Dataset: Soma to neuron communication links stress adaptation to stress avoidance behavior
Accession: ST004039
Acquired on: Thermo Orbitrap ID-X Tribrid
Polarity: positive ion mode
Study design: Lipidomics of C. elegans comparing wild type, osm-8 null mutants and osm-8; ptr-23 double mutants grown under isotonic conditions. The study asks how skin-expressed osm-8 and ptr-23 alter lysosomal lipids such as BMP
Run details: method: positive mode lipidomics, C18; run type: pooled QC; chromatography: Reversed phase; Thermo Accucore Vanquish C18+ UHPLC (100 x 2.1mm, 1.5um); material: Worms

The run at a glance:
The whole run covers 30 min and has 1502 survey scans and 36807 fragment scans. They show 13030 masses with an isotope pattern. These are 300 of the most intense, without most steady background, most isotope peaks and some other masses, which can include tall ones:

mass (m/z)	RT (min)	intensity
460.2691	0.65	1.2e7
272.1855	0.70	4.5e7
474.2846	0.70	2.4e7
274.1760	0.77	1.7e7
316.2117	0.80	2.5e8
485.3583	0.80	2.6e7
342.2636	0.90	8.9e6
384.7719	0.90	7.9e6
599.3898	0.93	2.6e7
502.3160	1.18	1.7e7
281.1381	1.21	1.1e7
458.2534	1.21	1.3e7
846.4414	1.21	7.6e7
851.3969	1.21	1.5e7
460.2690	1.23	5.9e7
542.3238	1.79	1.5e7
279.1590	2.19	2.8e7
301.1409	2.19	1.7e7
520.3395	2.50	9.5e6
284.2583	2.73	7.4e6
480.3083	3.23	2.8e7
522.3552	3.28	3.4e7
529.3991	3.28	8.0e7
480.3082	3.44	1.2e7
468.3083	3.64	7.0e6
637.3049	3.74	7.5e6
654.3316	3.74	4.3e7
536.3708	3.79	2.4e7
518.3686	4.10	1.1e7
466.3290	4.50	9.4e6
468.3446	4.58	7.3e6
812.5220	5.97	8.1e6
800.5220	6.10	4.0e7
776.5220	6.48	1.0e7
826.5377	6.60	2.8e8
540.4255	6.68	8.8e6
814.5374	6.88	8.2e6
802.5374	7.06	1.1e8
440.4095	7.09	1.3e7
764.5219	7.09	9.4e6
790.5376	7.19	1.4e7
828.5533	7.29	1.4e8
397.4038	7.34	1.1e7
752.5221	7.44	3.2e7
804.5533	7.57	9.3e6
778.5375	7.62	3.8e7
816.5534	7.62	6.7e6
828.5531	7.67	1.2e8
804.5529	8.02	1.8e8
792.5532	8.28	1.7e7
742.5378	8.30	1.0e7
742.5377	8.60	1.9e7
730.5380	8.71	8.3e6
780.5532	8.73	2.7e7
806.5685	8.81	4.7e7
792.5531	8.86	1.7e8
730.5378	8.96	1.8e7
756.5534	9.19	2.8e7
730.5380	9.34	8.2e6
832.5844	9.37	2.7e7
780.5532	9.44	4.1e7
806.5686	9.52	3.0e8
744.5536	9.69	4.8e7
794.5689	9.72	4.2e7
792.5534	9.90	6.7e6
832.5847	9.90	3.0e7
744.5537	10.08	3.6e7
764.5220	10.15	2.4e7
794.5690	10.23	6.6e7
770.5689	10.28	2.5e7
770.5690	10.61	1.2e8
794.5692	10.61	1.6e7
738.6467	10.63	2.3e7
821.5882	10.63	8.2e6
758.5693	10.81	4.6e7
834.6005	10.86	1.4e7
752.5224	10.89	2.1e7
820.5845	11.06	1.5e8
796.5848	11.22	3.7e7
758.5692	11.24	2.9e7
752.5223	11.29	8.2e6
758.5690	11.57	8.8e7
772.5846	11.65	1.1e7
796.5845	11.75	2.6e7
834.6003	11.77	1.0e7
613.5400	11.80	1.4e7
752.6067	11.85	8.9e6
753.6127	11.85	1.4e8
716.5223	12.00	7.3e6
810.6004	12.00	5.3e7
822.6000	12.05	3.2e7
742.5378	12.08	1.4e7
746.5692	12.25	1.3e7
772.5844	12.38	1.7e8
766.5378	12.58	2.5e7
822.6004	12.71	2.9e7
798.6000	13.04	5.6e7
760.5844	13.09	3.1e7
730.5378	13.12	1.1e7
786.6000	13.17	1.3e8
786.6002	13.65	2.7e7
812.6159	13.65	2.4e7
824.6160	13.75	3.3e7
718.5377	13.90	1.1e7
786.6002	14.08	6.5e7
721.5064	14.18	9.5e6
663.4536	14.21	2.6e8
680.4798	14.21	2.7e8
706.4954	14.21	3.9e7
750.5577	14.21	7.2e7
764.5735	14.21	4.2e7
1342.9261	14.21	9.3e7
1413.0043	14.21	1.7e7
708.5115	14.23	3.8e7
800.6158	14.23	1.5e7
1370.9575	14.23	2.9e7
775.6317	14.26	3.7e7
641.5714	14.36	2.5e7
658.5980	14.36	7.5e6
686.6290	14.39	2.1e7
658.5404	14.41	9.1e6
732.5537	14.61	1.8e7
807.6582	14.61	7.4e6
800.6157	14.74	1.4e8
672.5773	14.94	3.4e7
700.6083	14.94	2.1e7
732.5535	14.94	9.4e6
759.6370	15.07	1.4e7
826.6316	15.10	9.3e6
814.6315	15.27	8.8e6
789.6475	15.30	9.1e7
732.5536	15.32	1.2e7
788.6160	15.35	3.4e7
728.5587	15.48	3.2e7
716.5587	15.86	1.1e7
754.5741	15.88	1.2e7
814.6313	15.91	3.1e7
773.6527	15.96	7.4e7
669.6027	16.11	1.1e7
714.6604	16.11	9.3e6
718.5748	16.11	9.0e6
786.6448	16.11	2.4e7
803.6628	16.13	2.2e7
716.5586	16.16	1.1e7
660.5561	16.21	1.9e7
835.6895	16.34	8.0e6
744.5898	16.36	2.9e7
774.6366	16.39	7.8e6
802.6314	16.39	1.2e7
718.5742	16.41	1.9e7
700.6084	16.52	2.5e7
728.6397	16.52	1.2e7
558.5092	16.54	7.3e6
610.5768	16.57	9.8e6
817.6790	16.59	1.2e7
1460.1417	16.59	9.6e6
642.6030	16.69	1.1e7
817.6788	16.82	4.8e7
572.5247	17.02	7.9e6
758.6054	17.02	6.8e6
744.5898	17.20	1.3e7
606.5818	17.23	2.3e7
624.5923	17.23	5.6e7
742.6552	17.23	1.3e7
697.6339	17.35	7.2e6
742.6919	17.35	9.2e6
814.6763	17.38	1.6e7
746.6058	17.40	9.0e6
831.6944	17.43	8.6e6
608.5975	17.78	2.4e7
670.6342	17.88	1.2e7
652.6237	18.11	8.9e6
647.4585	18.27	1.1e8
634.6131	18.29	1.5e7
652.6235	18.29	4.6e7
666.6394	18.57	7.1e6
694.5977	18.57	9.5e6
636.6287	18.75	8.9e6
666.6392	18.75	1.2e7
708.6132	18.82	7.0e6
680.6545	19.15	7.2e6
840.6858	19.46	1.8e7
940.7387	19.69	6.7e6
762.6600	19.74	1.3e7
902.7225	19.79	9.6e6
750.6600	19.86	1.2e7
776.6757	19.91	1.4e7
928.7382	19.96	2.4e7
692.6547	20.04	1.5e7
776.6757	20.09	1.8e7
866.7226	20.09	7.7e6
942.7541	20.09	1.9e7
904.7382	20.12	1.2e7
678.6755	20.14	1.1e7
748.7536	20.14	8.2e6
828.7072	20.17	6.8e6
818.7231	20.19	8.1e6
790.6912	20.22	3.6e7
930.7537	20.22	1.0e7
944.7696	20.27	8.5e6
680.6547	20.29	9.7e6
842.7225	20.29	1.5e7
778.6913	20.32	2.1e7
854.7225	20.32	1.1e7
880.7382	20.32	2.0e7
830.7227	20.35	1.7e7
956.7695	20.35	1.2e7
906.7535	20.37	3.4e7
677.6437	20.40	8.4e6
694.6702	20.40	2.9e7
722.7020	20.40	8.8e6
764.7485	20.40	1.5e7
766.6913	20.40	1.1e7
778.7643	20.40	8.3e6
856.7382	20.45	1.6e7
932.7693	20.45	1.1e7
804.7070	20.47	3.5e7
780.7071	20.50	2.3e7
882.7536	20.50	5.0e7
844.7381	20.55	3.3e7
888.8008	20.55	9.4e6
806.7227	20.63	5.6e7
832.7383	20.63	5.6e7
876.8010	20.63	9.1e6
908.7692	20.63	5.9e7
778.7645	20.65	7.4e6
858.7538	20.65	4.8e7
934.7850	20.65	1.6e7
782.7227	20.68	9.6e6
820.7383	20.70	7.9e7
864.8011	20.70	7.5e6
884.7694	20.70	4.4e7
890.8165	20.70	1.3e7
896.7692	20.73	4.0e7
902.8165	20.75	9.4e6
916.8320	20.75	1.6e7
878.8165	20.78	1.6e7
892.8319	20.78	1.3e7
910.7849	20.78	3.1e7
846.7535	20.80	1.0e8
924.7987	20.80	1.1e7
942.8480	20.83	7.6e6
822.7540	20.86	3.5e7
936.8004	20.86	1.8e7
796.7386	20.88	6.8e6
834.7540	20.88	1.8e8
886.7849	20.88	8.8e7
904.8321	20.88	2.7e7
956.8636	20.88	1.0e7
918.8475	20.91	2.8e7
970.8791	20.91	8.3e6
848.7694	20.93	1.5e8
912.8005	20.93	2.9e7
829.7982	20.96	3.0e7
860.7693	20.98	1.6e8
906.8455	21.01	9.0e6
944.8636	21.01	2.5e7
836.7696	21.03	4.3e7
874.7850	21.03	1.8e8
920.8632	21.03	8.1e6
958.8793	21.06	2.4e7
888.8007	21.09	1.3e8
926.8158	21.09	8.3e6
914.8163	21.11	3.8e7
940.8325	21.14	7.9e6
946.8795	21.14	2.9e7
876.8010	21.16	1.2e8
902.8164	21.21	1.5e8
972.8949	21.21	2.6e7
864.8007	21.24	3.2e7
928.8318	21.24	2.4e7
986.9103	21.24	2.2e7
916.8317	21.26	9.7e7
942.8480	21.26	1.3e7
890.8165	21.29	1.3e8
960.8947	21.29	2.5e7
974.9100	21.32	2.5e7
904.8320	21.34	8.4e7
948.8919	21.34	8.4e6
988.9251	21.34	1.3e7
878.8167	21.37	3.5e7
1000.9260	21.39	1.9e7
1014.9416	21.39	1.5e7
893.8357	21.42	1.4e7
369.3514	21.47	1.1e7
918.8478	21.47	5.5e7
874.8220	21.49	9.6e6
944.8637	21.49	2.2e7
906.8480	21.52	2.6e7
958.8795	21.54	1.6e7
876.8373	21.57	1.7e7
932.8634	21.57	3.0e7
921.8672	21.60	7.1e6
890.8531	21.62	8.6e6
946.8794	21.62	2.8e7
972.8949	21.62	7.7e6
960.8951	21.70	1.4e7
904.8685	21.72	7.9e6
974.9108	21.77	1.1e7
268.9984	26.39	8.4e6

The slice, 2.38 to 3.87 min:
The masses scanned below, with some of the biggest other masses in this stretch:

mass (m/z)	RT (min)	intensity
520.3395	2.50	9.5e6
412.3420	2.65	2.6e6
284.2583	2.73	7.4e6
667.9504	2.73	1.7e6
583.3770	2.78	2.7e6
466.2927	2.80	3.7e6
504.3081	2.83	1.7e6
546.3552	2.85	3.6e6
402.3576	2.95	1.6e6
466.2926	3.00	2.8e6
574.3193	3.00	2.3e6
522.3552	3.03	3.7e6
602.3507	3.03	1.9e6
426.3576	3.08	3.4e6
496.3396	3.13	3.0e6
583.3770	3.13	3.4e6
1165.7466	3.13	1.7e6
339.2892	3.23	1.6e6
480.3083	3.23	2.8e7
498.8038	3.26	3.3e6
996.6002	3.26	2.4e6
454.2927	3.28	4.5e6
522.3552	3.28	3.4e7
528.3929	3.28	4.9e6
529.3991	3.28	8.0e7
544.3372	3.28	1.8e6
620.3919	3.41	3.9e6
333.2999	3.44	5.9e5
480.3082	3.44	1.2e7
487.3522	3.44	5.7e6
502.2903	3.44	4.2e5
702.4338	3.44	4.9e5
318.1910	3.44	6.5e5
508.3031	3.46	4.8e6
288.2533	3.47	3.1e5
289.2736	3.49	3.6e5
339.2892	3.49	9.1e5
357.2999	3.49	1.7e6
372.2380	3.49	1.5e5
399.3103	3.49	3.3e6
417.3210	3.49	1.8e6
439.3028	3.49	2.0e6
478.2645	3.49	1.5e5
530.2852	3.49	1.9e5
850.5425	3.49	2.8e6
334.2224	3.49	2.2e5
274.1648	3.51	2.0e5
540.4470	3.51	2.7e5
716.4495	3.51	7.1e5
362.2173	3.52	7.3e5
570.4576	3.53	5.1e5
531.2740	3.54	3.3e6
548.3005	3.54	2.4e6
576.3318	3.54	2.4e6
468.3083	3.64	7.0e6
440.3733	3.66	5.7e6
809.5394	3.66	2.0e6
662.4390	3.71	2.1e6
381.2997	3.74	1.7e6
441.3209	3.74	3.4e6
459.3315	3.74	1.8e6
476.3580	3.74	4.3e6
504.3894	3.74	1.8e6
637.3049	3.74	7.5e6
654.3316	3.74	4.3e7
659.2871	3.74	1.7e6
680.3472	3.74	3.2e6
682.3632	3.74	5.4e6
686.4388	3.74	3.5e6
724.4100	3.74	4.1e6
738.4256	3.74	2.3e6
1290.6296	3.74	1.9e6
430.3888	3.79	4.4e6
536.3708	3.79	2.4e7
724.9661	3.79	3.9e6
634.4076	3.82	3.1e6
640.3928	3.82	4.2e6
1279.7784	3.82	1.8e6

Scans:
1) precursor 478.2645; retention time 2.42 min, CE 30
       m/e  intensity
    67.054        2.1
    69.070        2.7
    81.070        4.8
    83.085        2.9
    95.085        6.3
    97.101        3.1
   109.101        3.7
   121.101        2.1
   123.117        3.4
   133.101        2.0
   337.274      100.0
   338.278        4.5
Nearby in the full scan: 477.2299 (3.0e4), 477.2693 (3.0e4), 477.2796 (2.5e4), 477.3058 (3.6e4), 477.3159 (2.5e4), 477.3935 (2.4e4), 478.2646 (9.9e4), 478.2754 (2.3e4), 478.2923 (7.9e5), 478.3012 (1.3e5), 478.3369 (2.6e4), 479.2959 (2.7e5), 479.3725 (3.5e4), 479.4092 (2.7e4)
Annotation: Ion formula probably C22H40NO10+. The call may need more than this one scan. Confidence 0.64. The spectrum may be mixed.
Candidates for C22H36O10 [M+NH4]+, with the chance of each:
  C=CC(C)(CCC=C(C)C)OC1OC(COC(=O)CC(C)(O)CC(=O)O)C(O)C(O)C1O 0.20
  other 0.80
Fragment ions:
  337.274 = C21H37O3+
  95.085 = C7H11+
  81.070 = C6H9+

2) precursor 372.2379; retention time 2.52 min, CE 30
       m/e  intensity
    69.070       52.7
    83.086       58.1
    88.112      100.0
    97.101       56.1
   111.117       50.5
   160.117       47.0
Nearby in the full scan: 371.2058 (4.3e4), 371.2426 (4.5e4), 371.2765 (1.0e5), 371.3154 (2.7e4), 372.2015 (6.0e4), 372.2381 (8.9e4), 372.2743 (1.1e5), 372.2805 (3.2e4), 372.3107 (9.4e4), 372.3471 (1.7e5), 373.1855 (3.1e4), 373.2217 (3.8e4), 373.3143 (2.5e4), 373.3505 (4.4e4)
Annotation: Ion formula probably C19H34NO6+. Another ion of the same compound would help confirm this. Confidence 0.78. The spectrum may be mixed.
Fragment ions:
  111.117 = C8H15+
  97.101 = C7H13+
  88.112 = C5H14N+
  83.086 = C6H11+
  69.070 = C5H9+

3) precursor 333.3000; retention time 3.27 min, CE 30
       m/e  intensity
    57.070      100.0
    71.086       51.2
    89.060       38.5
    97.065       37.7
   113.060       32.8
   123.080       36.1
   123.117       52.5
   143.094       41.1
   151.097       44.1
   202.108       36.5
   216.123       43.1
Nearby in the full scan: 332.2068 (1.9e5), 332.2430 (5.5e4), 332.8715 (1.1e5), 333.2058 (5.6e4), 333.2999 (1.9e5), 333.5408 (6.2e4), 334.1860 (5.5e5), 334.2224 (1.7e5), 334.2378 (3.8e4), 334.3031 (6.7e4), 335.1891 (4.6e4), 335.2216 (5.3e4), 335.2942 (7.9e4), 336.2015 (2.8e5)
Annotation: Tentatively 2-[2-(2-tridecoxyethoxy)ethoxy]ethanol, CCCCCCCCCCCCCOCCOCCOCCO or a related isomer (C19H40O4, [M+H]+). Confidence 0.61. The spectrum may be mixed.
Fragment ions:
  151.097 = C6H15O4+
  123.117 = C9H15+
  123.080 = C8H11O+
  113.060 = C6H9O2+
  97.065 = C6H9O+
  71.086 = C5H11+
  57.070 = C4H9+

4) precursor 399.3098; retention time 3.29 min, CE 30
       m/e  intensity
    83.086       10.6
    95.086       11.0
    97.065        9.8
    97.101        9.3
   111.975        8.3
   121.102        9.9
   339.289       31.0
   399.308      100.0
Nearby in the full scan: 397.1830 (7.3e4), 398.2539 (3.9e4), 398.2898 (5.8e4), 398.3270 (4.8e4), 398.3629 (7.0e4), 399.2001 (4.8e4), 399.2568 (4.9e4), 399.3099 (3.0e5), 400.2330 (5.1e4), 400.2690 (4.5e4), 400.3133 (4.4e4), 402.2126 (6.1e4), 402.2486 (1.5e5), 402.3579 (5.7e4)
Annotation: Ion formula probably C23H43O5+.
Fragment ions:
  399.308 = precursor
  339.289 = C21H39O3+ (C2H4O2 lost)
  121.102 = C9H13+
  97.101 = C7H13+
  97.065 = C6H9O+
  95.086 = C7H11+
  83.086 = C6H11+

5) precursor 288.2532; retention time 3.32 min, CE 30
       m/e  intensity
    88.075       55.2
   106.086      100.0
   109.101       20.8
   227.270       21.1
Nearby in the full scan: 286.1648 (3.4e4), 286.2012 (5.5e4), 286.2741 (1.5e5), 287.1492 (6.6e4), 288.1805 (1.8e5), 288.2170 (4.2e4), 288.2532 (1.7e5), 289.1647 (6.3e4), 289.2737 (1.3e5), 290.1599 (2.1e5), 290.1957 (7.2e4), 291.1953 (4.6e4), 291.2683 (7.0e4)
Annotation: C16H34NO3+; most likely C16H33NO3 as [M+H]+. No structure assigned. Confidence 0.87. The spectrum may be mixed.
Candidates for C16H33NO3 [M+H]+, with the chance of each:
  Lauryl diethanolamide, CCCCCCCCCCCC(=O)N(CCO)CCO 0.32
  other 0.68
Fragment ions:
  109.101 = C8H13+
  106.086 = C4H12NO2+
  88.075 = C4H10NO+

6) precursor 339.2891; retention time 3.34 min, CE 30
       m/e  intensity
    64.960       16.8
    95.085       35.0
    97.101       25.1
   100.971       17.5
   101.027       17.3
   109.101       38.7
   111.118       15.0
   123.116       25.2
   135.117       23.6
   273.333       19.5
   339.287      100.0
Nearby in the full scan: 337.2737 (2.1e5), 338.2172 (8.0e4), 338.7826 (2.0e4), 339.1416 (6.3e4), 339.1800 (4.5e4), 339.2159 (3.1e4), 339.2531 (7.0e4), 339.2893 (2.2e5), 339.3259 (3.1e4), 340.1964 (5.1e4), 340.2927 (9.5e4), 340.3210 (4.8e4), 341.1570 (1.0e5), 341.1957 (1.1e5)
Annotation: Ion formula C21H39O3+; adduct and structure open. May be an in-source fragment. Confidence 0.97.
Fragment ions:
  339.287 = precursor
  135.117 = C10H15+
  123.116 = C9H15+
  109.101 = C8H13+
  97.101 = C7H13+
  95.085 = C7H11+

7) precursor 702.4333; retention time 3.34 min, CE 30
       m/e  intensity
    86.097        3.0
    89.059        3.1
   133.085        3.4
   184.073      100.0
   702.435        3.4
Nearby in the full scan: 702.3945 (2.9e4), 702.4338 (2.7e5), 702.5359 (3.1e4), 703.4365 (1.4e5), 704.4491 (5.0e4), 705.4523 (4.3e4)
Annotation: A weak lead: PS 30:3, C36H64NO10P, [M+H]+. Confidence 0.54.
Fragment ions:
  702.435 = precursor
  184.073 = C5H15NO4P+

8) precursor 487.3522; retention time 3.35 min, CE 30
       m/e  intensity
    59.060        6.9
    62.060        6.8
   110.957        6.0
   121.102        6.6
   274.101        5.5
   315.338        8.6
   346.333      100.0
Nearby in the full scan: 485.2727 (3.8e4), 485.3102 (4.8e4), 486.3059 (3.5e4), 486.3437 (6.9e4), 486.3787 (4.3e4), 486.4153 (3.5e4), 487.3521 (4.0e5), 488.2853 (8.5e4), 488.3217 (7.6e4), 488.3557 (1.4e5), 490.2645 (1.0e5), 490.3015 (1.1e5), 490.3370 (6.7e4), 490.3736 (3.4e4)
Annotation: Neutral losses: C2H8NO4P to 346.333. By mass alone: 62.060 C2H8NO+, 59.060 C2H7N2+. Candidate ion formulas, none certain: C29H47N2O4+ 0.21. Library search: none.

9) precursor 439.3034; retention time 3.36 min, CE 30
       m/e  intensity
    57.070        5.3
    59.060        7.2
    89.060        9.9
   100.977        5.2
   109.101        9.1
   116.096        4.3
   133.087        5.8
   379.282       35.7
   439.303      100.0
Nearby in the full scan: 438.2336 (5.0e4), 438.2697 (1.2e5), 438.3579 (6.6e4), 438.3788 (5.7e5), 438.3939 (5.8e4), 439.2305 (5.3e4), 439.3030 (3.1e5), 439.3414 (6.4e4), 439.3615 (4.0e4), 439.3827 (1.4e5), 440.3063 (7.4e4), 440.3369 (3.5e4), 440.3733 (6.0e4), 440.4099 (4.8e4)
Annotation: C23H44NaO6+; most likely C23H44O6 as [M+Na]+. No structure assigned. Confidence 0.97.
Fragment ions:
  439.303 = precursor
  379.282 = C21H40NaO4+ (C2H4O2 lost)
  109.101 = C8H13+
  57.070 = C4H9+

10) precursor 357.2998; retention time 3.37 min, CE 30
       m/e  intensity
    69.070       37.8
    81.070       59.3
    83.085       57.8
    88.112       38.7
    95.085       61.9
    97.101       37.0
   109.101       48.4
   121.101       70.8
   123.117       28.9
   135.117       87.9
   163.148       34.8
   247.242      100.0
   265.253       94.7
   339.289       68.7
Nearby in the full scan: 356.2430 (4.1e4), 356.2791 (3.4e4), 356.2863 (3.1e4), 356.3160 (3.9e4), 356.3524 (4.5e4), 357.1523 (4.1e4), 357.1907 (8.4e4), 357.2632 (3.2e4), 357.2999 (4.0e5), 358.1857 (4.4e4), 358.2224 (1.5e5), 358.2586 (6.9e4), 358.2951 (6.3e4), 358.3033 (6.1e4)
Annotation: C21H41O4+; most likely C21H40O4 as [M+H]+. No structure assigned. Confidence 0.95. Class: Glycerolipids.
Fragment ions:
  339.289 = C21H39O3+ (H2O lost)
  265.253 = C18H33O+ (C3H8O3 lost)
  247.242 = C18H31+
  163.148 = C12H19+
  135.117 = C10H15+
  123.117 = C9H15+
  121.101 = C9H13+
  109.101 = C8H13+
  97.101 = C7H13+
  95.085 = C7H11+
  83.085 = C6H11+
  81.070 = C6H9+
  69.070 = C5H9+

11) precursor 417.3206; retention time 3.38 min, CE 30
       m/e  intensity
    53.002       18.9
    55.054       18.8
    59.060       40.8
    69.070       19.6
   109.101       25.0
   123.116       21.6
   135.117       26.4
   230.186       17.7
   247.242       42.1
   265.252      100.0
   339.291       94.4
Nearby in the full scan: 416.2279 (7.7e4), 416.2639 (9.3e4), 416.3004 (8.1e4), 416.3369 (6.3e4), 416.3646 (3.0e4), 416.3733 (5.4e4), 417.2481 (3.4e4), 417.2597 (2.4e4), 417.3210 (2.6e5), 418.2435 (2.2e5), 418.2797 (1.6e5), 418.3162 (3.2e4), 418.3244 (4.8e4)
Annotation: Comes out with scan 9, and together they fit one molecule, C23H44O6, as [M+Na]+ there and [M+H]+ here. So this ion is probably C23H45O6+.
Candidates for C23H44O6 [M+H]+, with the chance of each:
  CC(=O)OC(CCCCCCCCCCCCC(C)C)CC(=O)OC(CO)CO 0.06
  2,3-dihydroxypropyl 12-acetyloxyoctadecanoate, CCCCCCC(CCCCCCCCCCC(=O)OCC(O)CO)OC(C)=O 0.03
  2-O-[(3r)-3-(acetyloxy)octadecanoyl]-glycerol, CCCCCCCCCCCCCCCC(CC(=O)OC(CO)CO)OC(C)=O 0.03
  other 0.88
Fragment ions:
  265.252 = C18H33O+
  135.117 = C10H15+
  123.116 = C9H15+
  109.101 = C8H13+
  69.070 = C5H9+
  55.054 = C4H7+
  53.002 = C3HO+

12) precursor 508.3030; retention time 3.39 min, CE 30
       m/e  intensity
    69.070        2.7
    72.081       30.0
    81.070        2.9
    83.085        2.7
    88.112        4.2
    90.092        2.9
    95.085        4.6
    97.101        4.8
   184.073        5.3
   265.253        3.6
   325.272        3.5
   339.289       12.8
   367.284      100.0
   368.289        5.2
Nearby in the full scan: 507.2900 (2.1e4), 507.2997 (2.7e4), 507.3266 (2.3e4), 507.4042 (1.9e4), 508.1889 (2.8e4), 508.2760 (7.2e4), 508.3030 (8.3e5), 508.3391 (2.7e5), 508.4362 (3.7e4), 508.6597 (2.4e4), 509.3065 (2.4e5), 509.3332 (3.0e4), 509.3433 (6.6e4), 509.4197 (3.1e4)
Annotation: Ion formula C24H47NO8P+; adduct and structure open. Confidence 1.00. Class: Glycerophospholipids.
Fragment ions:
  367.284 = C22H39O4+
  339.289 = C21H39O3+
  184.073 = C5H15NO4P+
  97.101 = C7H13+
  95.085 = C7H11+
  88.112 = C5H14N+
  72.081 = C4H10N+

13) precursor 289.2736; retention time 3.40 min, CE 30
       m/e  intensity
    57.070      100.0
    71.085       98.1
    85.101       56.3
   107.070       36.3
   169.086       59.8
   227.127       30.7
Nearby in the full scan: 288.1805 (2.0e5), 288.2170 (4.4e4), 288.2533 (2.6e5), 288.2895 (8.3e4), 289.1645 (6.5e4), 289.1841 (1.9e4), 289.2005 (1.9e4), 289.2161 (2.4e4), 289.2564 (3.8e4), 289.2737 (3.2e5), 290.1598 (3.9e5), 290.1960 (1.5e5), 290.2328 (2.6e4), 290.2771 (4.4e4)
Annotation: C17H37O3+; most likely C17H36O3 as [M+H]+. No structure assigned. Confidence 0.93.
Candidates for C17H36O3 [M+H]+, with the chance of each:
  2-(2-tridecoxyethoxy)ethanol, CCCCCCCCCCCCCOCCOCCO 0.27
  other 0.73
Fragment ions:
  107.070 = C4H11O3+
  85.101 = C6H13+
  71.085 = C5H11+
  57.070 = C4H9+

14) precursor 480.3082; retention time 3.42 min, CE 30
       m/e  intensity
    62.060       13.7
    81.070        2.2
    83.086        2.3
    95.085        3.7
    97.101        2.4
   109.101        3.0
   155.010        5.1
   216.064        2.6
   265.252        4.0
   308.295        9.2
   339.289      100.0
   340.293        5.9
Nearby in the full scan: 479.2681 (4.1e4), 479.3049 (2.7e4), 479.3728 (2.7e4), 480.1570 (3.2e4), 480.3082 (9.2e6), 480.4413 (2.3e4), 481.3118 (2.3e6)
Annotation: Fragments are those of a lysophosphatidylethanolamine. Mass fits LPE 18:1, C23H46NO7P, as [M+H]+. The chain is known only by its carbons and double bonds.
Fragment ions:
  339.289 = C21H39O3+
  308.295 = C20H38NO+
  155.010 = C3H8O5P+
  62.060 = C2H8NO+

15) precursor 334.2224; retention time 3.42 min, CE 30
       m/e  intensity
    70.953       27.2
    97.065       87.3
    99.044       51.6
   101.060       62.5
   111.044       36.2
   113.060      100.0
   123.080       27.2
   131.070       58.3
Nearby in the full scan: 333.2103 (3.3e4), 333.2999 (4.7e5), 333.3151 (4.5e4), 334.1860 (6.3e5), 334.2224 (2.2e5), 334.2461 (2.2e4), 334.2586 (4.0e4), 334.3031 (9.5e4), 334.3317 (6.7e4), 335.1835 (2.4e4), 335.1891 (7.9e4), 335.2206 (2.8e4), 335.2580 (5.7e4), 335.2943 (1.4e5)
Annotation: Ion formula C16H32NO6+; adduct and structure open. Confidence 0.95.
Fragment ions:
  131.070 = C6H11O3+
  123.080 = C8H11O+
  113.060 = C6H9O2+
  111.044 = C6H7O2+
  101.060 = C5H9O2+
  99.044 = C5H7O2+
  97.065 = C6H9O+

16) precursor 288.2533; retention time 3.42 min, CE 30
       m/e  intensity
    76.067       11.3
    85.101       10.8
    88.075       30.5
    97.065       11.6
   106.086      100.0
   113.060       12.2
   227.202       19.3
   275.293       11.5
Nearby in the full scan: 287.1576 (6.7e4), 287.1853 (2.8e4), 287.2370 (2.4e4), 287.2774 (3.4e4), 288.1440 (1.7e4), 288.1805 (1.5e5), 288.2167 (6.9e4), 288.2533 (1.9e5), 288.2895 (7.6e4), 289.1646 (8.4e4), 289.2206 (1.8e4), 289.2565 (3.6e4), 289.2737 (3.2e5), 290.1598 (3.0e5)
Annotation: [M+H]+ of C16H33NO3: Lauryl diethanolamide, CCCCCCCCCCCC(=O)N(CCO)CCO, or an isomer much like it. Confidence 0.96. Class: Fatty Acyls.
Candidates for C16H33NO3 [M+H]+, with the chance of each:
  Lauryl diethanolamide, CCCCCCCCCCCC(=O)N(CCO)CCO 0.15
  other 0.85
Fragment ions:
  113.060 = C6H9O2+
  106.086 = C4H12NO2+
  97.065 = C6H9O+
  88.075 = C4H10NO+
  85.101 = C6H13+

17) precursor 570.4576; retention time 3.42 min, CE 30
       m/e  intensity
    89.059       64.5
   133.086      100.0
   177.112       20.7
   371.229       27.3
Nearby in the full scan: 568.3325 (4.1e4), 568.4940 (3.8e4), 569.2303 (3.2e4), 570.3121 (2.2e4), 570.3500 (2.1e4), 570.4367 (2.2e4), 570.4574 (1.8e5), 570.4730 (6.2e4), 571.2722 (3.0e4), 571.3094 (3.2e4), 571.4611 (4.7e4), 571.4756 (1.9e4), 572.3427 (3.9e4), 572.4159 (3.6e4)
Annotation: C29H64NO9+; most likely C29H60O9 as [M+NH4]+. No structure assigned. Confidence 0.95. Class: Organooxygen compounds.
Candidates for C29H60O9 [M+NH4]+, with the chance of each:
  CCCCCCCCCCCC(C)OCCOCCOCCOCCOCCOCCOCCOCCO 0.26
  CCCCCCCCCCCCCOCCOCCOCCOCCOCCOCCOCCOCCO 0.14
  CCCCCCCCCCC(CC)OCCOCCOCCOCCOCCOCCOCCOCCO (in silico) 0.04
  CCCCCCC(CCCCCC)OCCOCCOCCOCCOCCOCCOCCOCCO (in silico) 0.03
  other 0.53
Fragment ions:
  177.112 = C8H17O4+
  133.086 = C6H13O3+
  89.059 = C4H9O2+

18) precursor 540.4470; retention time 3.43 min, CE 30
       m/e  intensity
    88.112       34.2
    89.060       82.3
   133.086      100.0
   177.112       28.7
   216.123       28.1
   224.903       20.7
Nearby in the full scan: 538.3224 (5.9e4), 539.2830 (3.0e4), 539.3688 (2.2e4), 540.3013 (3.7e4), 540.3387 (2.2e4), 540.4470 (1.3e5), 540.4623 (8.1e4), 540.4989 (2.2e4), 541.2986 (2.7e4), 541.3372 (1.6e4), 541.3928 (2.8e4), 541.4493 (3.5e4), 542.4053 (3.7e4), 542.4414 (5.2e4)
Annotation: Ion formula C28H62NO8+; adduct and structure open. Confidence 0.99. Class: Organooxygen compounds.
Fragment ions:
  216.123 = C10H18NO4+

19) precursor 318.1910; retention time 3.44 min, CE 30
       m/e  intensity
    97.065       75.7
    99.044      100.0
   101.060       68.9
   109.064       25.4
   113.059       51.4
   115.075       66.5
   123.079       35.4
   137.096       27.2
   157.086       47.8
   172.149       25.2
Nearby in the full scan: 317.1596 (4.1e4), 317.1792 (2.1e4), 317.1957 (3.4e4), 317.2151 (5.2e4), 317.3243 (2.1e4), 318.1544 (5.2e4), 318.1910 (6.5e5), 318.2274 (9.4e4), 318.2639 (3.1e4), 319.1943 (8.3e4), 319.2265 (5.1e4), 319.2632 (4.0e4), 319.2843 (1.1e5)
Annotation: C15H28NO6+; most likely C15H24O6 as [M+NH4]+. No structure assigned. Confidence 0.88.
Fragment ions:
  157.086 = C8H13O3+
  137.096 = C9H13O+
  123.079 = C8H11O+
  115.075 = C6H11O2+
  113.059 = C6H9O2+
  109.064 = C7H9O+
  101.060 = C5H9O2+
  99.044 = C5H7O2+
  97.065 = C6H9O+

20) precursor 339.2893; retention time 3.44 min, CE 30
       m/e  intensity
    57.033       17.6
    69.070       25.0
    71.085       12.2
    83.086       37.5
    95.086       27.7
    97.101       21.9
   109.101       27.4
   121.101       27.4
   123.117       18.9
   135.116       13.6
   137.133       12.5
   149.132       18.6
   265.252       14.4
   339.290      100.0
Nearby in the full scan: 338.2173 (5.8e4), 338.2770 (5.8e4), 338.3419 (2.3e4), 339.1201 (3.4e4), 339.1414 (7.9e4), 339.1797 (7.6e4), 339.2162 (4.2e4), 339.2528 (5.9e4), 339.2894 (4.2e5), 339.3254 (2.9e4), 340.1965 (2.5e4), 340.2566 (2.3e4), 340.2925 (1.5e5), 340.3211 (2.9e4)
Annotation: Ion formula C21H39O3+; adduct and structure open. Confidence 1.00. Class: Glycerolipids. May be an in-source fragment.
Fragment ions:
  339.290 = precursor
  265.252 = C18H33O+ (C3H6O2 lost)
  149.132 = C11H17+
  137.133 = C10H17+
  135.116 = C10H15+
  123.117 = C9H15+
  121.101 = C9H13+
  109.101 = C8H13+
  97.101 = C7H13+
  95.086 = C7H11+
  83.086 = C6H11+
  71.085 = C5H11+
  69.070 = C5H9+
  57.033 = C3H5O+

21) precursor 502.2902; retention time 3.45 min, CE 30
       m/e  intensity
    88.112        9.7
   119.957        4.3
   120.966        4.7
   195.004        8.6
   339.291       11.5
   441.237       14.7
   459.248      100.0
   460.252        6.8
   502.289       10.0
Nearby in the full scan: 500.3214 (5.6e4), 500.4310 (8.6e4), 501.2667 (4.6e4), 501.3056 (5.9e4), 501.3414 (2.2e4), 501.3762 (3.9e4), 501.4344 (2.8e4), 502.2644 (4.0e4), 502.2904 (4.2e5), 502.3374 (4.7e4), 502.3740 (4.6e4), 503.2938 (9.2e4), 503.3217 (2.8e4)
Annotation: Elutes with scan 14, and together they fit one molecule, C23H46NO7P, as [M+H]+ there and [M+Na]+ here. LPE 18:1, C23H46NO7P, [M+Na]+ (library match). Compound class: lysophosphatidylethanolamine.
Fragment ions:
  502.289 = precursor
  459.248 = C21H41NaO7P+ (C2H5N lost)
  441.237 = C21H39NaO6P+ (C2H7NO lost)

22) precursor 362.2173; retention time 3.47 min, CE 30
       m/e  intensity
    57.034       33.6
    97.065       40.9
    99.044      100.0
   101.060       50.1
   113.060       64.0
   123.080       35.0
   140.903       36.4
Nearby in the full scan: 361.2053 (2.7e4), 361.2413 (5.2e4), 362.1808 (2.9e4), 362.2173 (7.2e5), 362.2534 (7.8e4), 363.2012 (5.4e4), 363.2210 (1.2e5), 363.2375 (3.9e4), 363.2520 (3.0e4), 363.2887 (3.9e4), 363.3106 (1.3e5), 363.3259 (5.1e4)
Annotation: Ion formula C17H32NO7+; adduct and structure open. Confidence 0.97.
Candidates for C17H28O7 [M+NH4]+, with the chance of each:
  [6-oxo-6-(2-prop-2-enoyloxyethoxy)hexyl] 6-hydroxyhexanoate, C=CC(=O)OCCOC(=O)CCCCCOC(=O)CCCCCO 0.11
  C=CC(=O)OCCCOC(C1COC(C)(C)O1)C1COC(C)(C)O1 0.04
  other 0.85
Fragment ions:
  123.080 = C8H11O+
  113.060 = C6H9O2+
  101.060 = C5H9O2+
  99.044 = C5H7O2+
  97.065 = C6H9O+
  57.034 = C3H5O+

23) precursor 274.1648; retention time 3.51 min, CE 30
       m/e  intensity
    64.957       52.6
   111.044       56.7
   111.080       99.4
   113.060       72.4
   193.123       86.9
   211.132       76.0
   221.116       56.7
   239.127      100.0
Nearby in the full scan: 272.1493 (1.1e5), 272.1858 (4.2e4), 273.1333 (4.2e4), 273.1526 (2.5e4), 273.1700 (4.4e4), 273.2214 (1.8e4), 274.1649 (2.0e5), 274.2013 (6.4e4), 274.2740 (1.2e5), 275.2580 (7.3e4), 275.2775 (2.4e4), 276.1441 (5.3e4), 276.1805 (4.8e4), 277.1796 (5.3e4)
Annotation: C13H24NO5+; most likely C13H20O5 as [M+NH4]+. No structure assigned. Confidence 0.93.
Candidates for C13H20O5 [M+NH4]+, with the chance of each:
  CC1CC(C)(C2OC(=O)C(C)C(O)C2C)OC1=O 0.19
  CC(=O)C1(C)CC2(O)CC(C)(C(C)=O)OC2(C)O1 0.08
  other 0.73
Fragment ions:
  239.127 = C13H19O4+ (H2O + NH3 lost)
  221.116 = C13H17O3+ (2 H2O + NH3 lost)
  211.132 = C12H19O3+ (CH5NO2 lost)
  193.123 = C12H17O2+
  113.060 = C6H9O2+
  111.080 = C7H11O+
  111.044 = C6H7O2+

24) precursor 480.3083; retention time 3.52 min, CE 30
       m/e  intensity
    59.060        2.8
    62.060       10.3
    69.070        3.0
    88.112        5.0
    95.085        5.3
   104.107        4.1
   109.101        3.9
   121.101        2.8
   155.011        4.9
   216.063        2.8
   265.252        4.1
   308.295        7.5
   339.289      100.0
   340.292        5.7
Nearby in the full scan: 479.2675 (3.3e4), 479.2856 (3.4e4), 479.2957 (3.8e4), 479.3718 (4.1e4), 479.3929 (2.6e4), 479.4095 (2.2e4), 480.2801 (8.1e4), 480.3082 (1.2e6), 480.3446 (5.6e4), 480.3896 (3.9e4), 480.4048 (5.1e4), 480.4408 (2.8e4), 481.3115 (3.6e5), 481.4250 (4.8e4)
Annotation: lysophosphatidylethanolamine; LPE 18:1; C23H46NO7P; [M+H]+. The chain is known only by its carbons and double bonds.
Fragment ions:
  339.289 = C21H39O3+
  308.295 = C20H38NO+
  265.252 = C18H33O+
  155.011 = C3H8O5P+
  95.085 = C7H11+
  88.112 = C5H14N+
  62.060 = C2H8NO+

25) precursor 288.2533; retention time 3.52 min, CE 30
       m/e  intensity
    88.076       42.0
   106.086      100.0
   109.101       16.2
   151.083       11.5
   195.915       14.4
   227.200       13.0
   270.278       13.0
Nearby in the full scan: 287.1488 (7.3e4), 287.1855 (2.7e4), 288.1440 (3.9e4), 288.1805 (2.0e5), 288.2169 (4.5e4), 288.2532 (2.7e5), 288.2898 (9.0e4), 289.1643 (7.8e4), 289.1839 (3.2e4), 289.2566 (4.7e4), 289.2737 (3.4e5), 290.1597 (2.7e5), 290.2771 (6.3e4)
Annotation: [M+H]+ of C16H33NO3: Lauryl diethanolamide, CCCCCCCCCCCC(=O)N(CCO)CCO, or an isomer much like it. Confidence 0.96. Class: Fatty Acyls.
Candidates for C16H33NO3 [M+H]+, with the chance of each:
  Lauryl diethanolamide, CCCCCCCCCCCC(=O)N(CCO)CCO 0.15
  other 0.85
Fragment ions:
  227.200 = C14H27O2+ (C2H7NO lost)
  109.101 = C8H13+
  106.086 = C4H12NO2+
  88.076 = C4H10NO+

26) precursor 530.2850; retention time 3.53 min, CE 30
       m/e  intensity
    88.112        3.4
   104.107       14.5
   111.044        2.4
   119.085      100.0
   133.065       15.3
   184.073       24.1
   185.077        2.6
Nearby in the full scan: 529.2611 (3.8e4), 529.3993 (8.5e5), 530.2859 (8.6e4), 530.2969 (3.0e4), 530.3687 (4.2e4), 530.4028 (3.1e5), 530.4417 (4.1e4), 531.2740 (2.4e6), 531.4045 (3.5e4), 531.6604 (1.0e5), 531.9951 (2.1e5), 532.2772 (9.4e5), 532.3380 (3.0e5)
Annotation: Probably PE 19:1, C24H46NO8P, as [M+Na]+. Another ion of the same compound would help confirm this. Confidence 0.77. The spectrum may be mixed.
Fragment ions:
  133.065 = C9H9O+
  119.085 = C9H11+
  104.107 = C5H14NO+

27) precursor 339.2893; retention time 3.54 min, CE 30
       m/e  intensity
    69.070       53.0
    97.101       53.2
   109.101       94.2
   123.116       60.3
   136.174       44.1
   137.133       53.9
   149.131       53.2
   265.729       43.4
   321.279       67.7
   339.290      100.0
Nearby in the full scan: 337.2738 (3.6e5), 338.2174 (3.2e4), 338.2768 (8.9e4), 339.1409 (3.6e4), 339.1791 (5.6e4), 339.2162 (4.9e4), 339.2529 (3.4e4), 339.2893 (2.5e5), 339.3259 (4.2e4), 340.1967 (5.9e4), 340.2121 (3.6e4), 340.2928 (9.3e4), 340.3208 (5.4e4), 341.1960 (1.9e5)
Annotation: Ion formula C21H39O3+; adduct and structure open. May be an in-source fragment. Confidence 0.99.
Fragment ions:
  339.290 = precursor
  321.279 = C21H37O2+ (H2O lost)
  149.131 = C11H17+
  137.133 = C10H17+
  123.116 = C9H15+
  109.101 = C8H13+
  97.101 = C7H13+
  69.070 = C5H9+

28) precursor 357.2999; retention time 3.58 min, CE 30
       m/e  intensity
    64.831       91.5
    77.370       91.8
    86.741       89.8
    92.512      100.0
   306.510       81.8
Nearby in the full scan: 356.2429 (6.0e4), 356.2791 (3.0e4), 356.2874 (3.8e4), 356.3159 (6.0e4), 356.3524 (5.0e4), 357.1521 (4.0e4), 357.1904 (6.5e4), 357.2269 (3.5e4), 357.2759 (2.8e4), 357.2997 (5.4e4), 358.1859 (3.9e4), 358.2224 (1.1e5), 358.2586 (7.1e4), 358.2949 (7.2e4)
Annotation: Ion formula probably C21H41O4+. A better scan would help confirm this. Some main peaks are unassigned, so the spectrum may be mixed. The spectrum may be mixed.

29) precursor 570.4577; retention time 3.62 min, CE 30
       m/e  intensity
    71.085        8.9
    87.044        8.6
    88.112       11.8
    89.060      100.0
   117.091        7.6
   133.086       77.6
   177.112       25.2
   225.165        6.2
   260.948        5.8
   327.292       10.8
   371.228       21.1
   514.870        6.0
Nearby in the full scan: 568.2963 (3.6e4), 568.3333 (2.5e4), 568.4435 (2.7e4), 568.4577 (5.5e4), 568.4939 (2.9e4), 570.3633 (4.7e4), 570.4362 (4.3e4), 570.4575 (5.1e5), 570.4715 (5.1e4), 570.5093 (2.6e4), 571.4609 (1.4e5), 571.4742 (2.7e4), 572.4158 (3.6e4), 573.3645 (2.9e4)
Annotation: C29H64NO9+; most likely C29H60O9 as [M+NH4]+. No structure assigned. Confidence 0.93. Class: Organooxygen compounds.
Candidates for C29H60O9 [M+NH4]+, with the chance of each:
  CCCCCCCCCCCC(C)OCCOCCOCCOCCOCCOCCOCCOCCO 0.26
  CCCCCCCCCCCCCOCCOCCOCCOCCOCCOCCOCCOCCO 0.14
  CCCCCCCCCCC(CC)OCCOCCOCCOCCOCCOCCOCCOCCO (in silico) 0.04
  CCCCCCC(CCCCCC)OCCOCCOCCOCCOCCOCCOCCOCCO (in silico) 0.03
  other 0.53
Fragment ions:
  371.228 = C16H35O9+
  177.112 = C8H17O4+
  133.086 = C6H13O3+
  117.091 = C6H13O2+
  89.060 = C4H9O2+
  87.044 = C4H7O2+
  71.085 = C5H11+

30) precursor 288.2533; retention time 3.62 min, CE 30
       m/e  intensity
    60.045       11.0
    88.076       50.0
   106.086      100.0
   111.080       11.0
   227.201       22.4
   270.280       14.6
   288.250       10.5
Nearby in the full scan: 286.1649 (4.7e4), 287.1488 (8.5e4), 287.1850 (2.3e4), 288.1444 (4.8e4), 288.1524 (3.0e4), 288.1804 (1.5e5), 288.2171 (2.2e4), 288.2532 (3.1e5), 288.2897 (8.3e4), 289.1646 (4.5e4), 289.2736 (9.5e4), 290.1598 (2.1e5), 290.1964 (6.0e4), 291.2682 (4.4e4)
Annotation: [M+H]+ of C16H33NO3: Lauryl diethanolamide, CCCCCCCCCCCC(=O)N(CCO)CCO, or an isomer much like it. Confidence 0.97. Class: Fatty Acyls.
Candidates for C16H33NO3 [M+H]+, with the chance of each:
  Lauryl diethanolamide, CCCCCCCCCCCC(=O)N(CCO)CCO 0.16
  other 0.84
Fragment ions:
  288.250 = precursor
  111.080 = C7H11O+
  106.086 = C4H12NO2+
  88.076 = C4H10NO+
  60.045 = C2H6NO+

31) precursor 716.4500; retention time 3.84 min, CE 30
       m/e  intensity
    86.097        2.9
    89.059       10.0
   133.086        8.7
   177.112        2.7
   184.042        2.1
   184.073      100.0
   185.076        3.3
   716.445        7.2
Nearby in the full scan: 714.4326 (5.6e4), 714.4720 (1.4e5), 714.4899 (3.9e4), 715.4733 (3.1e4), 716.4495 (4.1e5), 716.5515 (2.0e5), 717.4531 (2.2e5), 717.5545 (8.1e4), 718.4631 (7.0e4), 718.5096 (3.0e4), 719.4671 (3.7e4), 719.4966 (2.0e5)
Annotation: By mass alone: 133.086 C6H13O3+, 89.059 C4H9O2+. No confident formula. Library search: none.

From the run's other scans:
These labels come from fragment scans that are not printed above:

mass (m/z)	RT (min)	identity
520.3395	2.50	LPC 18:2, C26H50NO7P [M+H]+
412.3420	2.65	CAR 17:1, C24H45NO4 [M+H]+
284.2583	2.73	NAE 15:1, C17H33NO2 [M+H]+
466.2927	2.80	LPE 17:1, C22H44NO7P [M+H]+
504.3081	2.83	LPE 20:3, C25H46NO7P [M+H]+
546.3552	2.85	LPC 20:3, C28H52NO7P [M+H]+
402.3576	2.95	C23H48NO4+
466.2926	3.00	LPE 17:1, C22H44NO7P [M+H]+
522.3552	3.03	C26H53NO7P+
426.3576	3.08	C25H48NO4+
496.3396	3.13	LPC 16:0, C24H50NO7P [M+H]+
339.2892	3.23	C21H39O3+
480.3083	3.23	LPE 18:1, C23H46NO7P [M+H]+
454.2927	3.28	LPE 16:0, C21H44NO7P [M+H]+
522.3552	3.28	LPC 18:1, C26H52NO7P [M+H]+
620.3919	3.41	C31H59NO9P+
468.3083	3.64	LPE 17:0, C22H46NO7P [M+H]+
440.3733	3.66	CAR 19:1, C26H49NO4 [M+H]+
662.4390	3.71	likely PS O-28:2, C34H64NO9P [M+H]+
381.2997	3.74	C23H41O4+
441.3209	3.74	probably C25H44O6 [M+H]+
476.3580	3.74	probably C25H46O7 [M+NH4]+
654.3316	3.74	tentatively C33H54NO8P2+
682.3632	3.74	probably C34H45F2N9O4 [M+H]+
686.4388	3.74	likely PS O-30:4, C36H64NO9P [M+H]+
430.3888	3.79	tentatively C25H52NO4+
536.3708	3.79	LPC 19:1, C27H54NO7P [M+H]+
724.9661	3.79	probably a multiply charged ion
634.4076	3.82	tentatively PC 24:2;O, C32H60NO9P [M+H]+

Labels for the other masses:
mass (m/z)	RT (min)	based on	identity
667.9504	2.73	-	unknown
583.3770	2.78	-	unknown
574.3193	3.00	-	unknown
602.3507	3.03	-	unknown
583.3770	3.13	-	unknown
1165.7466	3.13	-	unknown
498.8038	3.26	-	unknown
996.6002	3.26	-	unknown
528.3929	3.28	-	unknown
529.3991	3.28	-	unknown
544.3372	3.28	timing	probably [M+Na]+ of the molecule that gives 522.3552 (LPC 18:1)
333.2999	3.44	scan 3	tentatively 2-[2-(2-tridecoxyethoxy)ethoxy]ethanol or an isomer, C19H40O4 [M+H]+ (the spectrum may be mixed), usually a lab contaminant
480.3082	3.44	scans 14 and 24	LPE 18:1, C23H46NO7P [M+H]+
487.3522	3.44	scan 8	unknown
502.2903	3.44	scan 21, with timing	probably [M+Na]+ of the molecule that gives 480.3082 (LPE 18:1)
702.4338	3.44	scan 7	tentatively PS 30:3, C36H64NO10P [M+H]+
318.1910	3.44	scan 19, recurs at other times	probably C15H24O6 [M+NH4]+ (perhaps background, or a peak's tail)
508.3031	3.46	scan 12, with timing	probably [M+H]+ of the molecule that gives 530.2852 (likely PE 19:1)
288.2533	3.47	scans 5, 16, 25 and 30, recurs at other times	Lauryl diethanolamide or an isomer, C16H33NO3 [M+H]+, usually a lab contaminant (perhaps background, or a peak's tail)
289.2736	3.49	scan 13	probably C17H36O3 [M+H]+
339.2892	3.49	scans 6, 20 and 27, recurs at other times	C21H39O3+ (perhaps background, or a peak's tail)
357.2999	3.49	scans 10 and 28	probably C21H40O4 [M+H]+
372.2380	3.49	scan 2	tentatively C19H34NO6+ (the spectrum may be mixed)
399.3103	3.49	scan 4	tentatively C23H43O5+
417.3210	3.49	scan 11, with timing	probably [M+H]+ of the molecule that gives 439.3028 (C23H44O6)
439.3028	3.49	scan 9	probably C23H44O6 [M+Na]+
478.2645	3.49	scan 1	tentatively C22H40NO10+ (the spectrum may be mixed)
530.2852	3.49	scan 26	likely PE 19:1, C24H46NO8P [M+Na]+ (the spectrum may be mixed)
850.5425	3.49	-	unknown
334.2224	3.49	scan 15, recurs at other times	C16H32NO6+ (perhaps background, or a peak's tail)
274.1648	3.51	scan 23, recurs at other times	probably C13H20O5 [M+NH4]+ (perhaps background, or a peak's tail)
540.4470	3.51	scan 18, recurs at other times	C28H62NO8+ (perhaps background, or a peak's tail)
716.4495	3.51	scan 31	unknown
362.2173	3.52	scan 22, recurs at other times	C17H32NO7+ (perhaps background, or a peak's tail)
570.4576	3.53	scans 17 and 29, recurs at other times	probably C29H60O9 [M+NH4]+ (perhaps background, or a peak's tail)
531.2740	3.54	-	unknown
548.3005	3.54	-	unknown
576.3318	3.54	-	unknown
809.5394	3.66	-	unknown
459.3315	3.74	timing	probably [M+H]+ of the molecule that gives 476.3580 (C25H46O7)
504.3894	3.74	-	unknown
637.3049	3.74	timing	probably [M+H]+ of the molecule that gives 654.3316 (tentatively C33H50O8P2)
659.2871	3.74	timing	probably [M+Na]+ of the molecule that gives 654.3316 (tentatively C33H50O8P2)
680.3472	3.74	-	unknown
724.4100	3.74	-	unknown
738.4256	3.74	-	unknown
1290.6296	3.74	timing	probably [2M+NH4]+ of the molecule that gives 654.3316 (tentatively C33H50O8P2)
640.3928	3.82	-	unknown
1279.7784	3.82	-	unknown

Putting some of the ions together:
- At 3.28 min, 2 masses probably come from one molecule, LPC 18:1 (C26H52NO7P): 522.3552 [M+H]+ and 544.3372 [M+Na]+.
- At 3.44 min, 2 masses probably come from one molecule, LPE 18:1 (C23H46NO7P): 480.3082 [M+H]+ and 502.2903 [M+Na]+.
- At 3.49 min, 2 masses probably come from one molecule, likely PE 19:1 (C24H46NO8P): 530.2852 [M+Na]+ and 508.3031 [M+H]+.
- At 3.49 min, 2 masses probably come from one molecule, C23H44O6: 439.3028 [M+Na]+ and 417.3210 [M+H]+.
- At 3.74 min, 2 masses probably come from one molecule, C25H46O7: 476.3580 [M+NH4]+ and 459.3315 [M+H]+.
- At 3.74 min, 4 masses probably come from one molecule, C33H50O8P2: 654.3316 [M+NH4]+, 637.3049 [M+H]+, 659.2871 [M+Na]+ and 1290.6296 [2M+NH4]+.